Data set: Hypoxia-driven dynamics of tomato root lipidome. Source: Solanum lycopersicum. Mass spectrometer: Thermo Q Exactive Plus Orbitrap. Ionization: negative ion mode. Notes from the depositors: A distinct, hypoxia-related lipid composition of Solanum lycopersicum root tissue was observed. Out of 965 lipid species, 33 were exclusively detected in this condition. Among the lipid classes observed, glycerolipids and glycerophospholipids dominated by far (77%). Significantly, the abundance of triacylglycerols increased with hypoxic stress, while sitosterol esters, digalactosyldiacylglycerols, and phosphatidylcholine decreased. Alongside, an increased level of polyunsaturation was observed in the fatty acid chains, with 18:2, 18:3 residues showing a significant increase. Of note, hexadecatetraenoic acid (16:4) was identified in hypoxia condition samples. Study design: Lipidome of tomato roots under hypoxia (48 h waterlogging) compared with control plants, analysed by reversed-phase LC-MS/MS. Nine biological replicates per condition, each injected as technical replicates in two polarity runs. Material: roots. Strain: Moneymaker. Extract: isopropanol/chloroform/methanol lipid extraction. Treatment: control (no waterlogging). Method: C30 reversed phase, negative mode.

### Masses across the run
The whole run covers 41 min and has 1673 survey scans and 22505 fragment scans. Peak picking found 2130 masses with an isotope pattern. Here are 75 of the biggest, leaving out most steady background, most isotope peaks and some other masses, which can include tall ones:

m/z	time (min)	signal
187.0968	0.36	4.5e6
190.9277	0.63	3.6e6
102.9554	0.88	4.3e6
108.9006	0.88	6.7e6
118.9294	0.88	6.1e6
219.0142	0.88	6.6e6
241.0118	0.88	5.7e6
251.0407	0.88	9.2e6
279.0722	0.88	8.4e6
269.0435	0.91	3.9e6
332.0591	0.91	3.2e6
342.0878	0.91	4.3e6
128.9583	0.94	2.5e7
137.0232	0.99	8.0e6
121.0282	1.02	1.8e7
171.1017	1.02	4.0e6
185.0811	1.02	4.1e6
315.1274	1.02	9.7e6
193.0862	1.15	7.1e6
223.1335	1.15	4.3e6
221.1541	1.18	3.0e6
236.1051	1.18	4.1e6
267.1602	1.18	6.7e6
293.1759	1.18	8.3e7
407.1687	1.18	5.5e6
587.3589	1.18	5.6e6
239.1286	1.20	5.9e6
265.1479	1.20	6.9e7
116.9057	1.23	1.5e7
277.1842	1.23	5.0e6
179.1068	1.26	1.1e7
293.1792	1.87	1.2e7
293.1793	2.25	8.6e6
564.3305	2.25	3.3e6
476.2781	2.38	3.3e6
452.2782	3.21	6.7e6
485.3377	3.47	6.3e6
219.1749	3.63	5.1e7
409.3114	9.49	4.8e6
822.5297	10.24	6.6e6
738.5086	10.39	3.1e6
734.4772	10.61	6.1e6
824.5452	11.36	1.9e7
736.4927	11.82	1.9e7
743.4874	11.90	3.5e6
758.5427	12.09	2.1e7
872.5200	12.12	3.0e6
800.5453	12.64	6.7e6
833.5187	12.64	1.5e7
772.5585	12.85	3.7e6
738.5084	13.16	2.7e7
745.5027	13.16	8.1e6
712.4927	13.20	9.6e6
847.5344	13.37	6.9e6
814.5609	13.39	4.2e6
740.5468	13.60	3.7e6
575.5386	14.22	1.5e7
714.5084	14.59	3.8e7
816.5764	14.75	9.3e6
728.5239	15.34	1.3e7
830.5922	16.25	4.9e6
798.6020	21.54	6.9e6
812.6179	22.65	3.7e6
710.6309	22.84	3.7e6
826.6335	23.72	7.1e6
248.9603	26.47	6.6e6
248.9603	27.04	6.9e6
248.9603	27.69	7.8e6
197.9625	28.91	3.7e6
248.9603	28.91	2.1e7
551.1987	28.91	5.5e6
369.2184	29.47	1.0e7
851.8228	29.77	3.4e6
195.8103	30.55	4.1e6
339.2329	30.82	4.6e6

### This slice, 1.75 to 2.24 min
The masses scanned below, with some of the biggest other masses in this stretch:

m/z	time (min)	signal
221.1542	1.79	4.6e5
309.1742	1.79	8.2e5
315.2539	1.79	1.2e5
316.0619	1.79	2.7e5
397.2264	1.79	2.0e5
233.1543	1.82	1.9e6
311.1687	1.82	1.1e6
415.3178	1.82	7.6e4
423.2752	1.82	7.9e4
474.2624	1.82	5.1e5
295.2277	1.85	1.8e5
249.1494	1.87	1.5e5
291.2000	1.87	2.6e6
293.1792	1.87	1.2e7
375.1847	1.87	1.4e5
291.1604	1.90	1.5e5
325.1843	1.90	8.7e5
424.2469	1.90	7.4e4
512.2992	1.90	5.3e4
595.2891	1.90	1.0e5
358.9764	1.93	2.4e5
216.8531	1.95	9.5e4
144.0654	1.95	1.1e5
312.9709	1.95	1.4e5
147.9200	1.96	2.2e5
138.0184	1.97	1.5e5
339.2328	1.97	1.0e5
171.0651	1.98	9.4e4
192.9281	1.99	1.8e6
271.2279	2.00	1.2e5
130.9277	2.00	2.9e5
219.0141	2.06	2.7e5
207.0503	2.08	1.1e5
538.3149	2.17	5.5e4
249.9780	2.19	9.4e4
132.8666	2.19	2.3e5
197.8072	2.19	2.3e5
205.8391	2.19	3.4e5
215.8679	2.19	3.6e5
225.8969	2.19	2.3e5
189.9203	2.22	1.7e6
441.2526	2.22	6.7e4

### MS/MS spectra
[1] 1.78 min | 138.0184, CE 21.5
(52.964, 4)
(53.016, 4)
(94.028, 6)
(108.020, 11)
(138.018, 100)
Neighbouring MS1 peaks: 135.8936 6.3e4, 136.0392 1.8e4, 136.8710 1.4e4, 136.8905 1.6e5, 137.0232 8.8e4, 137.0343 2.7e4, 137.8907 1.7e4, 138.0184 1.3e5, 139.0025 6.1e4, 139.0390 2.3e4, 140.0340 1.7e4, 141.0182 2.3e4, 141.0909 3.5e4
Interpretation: Likely inorganic or metal-containing ion. This scan alone may not settle the call.

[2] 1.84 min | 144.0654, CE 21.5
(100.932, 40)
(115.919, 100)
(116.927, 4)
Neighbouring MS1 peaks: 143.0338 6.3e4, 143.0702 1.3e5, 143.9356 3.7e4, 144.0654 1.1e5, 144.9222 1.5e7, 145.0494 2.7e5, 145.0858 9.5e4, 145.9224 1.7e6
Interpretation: Likely inorganic or metal-containing ion.

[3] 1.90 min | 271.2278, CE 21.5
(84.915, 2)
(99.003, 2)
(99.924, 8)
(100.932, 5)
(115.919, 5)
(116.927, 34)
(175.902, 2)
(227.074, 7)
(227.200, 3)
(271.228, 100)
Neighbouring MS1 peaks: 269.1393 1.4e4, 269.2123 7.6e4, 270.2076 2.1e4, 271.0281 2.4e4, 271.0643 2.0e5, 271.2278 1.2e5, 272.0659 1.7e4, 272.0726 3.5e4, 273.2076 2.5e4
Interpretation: Likely inorganic or metal-containing ion. The spectrum may be mixed.

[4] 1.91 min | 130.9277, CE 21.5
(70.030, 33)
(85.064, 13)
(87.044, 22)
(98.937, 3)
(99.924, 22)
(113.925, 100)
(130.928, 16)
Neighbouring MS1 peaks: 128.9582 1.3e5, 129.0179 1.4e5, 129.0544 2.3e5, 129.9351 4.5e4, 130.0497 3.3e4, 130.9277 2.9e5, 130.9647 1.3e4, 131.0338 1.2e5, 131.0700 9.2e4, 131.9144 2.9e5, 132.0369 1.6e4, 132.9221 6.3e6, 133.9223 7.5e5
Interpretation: Likely inorganic or metal-containing ion. This scan alone may not settle the call.

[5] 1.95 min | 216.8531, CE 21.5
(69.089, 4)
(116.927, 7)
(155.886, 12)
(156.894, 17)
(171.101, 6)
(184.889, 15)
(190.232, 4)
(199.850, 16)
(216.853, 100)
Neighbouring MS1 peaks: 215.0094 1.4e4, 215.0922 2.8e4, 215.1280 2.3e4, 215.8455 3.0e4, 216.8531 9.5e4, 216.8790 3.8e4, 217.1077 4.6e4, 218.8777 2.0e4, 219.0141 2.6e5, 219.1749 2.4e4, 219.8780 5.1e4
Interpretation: Likely inorganic or metal-containing ion.

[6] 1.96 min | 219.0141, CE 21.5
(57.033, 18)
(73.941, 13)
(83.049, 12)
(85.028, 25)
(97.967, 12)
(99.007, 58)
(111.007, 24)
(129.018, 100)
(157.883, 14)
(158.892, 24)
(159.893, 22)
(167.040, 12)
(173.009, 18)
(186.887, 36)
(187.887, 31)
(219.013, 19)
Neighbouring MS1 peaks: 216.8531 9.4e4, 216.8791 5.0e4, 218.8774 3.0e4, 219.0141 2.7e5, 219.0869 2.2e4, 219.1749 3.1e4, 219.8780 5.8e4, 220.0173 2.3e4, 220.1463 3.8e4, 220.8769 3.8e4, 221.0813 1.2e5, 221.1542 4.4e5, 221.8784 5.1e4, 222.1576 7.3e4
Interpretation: Best ion formula, uncertain: C7H7O8-. Some main peaks are unassigned, so the spectrum may be mixed.

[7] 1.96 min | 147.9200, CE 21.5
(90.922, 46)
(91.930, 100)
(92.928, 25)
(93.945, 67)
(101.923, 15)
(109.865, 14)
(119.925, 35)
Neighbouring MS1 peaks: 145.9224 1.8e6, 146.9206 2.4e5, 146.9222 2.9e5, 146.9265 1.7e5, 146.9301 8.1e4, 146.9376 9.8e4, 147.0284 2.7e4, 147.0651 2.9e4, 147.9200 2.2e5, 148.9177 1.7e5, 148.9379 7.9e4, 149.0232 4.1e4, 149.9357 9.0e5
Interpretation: Likely inorganic or metal-containing ion.

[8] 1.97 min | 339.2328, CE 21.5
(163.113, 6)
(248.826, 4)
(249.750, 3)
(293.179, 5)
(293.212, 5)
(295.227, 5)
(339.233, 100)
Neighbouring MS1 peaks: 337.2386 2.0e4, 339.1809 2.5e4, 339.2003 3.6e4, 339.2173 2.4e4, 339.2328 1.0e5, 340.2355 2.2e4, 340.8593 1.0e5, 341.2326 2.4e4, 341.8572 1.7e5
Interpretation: [M-H]- of C23H32O2; best candidate, uncertain: 2,2`-Methylenebis(6-tert-butyl-p-cresol), Cc1cc(Cc2cc(C)cc(C(C)(C)C)c2O)c(O)c(C(C)(C)C)c1.

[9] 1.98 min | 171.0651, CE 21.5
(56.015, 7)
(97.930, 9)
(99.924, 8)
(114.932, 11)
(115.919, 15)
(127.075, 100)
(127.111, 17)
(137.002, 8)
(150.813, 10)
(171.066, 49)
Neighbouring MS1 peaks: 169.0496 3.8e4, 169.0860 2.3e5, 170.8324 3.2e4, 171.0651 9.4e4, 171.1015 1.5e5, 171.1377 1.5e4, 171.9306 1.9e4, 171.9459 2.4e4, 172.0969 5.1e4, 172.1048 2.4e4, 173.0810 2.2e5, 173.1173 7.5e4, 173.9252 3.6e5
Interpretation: Mass differences fit CO2 to 127.075. The spectrum may be mixed.

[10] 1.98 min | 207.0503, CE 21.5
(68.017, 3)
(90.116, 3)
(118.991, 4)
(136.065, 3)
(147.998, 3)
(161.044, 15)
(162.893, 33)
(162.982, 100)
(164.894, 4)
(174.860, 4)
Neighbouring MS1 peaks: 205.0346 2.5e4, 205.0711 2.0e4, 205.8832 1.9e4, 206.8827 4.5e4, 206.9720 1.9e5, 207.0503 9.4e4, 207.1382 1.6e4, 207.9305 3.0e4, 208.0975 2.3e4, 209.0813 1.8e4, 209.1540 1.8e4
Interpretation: Likely inorganic or metal-containing ion. The spectrum may be mixed.

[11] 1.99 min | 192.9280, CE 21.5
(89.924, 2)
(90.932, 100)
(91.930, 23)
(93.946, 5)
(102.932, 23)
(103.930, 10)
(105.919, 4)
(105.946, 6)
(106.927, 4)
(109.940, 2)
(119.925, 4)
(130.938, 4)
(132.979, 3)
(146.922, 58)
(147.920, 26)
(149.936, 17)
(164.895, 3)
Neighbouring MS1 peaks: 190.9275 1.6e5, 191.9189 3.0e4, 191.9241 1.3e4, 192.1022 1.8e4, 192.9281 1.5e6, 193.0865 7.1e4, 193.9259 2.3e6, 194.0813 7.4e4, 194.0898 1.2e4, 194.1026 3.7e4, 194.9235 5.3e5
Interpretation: Likely inorganic or metal-containing ion.

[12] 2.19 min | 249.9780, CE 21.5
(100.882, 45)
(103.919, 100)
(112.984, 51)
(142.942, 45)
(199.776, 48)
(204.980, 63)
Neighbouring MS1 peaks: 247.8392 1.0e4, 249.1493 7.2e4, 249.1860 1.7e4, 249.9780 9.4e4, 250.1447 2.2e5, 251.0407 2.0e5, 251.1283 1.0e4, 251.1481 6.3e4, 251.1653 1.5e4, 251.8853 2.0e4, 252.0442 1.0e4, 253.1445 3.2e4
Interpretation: Likely inorganic or metal-containing ion. The spectrum may be mixed.

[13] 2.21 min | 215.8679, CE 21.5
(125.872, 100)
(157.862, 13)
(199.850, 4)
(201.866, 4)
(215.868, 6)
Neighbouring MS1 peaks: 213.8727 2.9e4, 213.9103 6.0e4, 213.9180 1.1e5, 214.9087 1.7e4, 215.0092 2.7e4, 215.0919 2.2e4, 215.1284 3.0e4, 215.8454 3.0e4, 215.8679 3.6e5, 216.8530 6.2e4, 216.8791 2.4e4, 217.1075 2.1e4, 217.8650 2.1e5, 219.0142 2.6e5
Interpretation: Likely inorganic or metal-containing ion.

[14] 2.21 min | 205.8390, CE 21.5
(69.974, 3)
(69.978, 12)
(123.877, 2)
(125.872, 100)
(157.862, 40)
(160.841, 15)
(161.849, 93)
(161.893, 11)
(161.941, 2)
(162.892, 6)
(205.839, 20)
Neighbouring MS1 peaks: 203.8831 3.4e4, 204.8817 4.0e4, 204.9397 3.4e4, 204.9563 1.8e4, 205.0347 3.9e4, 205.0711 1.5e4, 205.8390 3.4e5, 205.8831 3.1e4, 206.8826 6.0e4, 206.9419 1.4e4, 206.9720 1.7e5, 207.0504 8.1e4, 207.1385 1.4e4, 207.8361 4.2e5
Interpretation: Likely inorganic or metal-containing ion.

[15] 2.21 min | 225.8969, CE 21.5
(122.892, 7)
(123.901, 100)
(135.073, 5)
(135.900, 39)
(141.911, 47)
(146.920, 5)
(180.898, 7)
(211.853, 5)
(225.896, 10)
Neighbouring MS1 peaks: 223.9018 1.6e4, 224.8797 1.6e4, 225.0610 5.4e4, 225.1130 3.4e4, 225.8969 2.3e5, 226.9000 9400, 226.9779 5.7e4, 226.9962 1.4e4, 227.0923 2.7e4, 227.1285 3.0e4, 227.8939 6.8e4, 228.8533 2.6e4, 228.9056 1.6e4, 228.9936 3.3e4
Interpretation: Likely inorganic or metal-containing ion.

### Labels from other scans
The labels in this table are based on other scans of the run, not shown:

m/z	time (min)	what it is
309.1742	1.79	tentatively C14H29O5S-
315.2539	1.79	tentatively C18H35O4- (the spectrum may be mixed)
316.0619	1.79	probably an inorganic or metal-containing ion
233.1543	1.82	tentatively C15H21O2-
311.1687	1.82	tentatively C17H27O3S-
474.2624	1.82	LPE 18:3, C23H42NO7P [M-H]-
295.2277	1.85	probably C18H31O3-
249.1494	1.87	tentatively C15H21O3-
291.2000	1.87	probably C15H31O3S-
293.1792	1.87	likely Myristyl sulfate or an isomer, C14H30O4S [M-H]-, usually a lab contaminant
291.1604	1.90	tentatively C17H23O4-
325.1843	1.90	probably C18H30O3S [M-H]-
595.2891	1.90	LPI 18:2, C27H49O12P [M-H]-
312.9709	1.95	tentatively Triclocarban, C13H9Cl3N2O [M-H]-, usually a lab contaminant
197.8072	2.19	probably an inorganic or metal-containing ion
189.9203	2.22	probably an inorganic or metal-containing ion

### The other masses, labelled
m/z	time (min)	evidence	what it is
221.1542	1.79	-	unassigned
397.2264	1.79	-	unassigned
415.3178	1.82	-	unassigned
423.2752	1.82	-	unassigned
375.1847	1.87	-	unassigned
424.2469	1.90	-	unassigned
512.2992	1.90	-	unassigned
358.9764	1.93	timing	probably [M+HCOO]- of the molecule that gives 312.9709 (tentatively Triclocarban), usually a lab contaminant
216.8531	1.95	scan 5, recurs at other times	probably an inorganic or metal-containing ion (perhaps background, or a peak's tail)
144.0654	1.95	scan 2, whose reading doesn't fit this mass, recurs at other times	unassigned (perhaps background, or a peak's tail)
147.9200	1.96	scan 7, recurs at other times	probably an inorganic or metal-containing ion (perhaps background, or a peak's tail)
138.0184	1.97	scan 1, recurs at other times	probably an inorganic or metal-containing ion (perhaps background, or a peak's tail)
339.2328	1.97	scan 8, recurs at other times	tentatively 2,2`-Methylenebis(6-tert-butyl-p-cresol), C23H32O2 [M-H]-, usually a lab contaminant (perhaps background, or a peak's tail)
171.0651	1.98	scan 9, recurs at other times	unassigned (perhaps background, or a peak's tail)
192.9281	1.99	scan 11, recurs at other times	probably an inorganic or metal-containing ion (perhaps background, or a peak's tail)
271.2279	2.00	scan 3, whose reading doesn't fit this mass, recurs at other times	unassigned (perhaps background, or a peak's tail)
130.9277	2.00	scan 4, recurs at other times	probably an inorganic or metal-containing ion (perhaps background, or a peak's tail)
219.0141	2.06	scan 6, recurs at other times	tentatively C7H7O8- (the spectrum may be mixed) (perhaps background, or a peak's tail)
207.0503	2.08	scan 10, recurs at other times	probably an inorganic or metal-containing ion (perhaps background, or a peak's tail)
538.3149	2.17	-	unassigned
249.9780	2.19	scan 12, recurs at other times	probably an inorganic or metal-containing ion (perhaps background, or a peak's tail)
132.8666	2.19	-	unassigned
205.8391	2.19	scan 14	probably an inorganic or metal-containing ion
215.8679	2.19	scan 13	probably an inorganic or metal-containing ion
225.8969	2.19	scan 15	probably an inorganic or metal-containing ion
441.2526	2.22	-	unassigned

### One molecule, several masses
- At 1.95 min, 2 masses probably come from one molecule, tentatively Triclocarban (C13H9Cl3N2O), usually a lab contaminant: 312.9709 [M-H]- and 358.9764 [M+HCOO]-.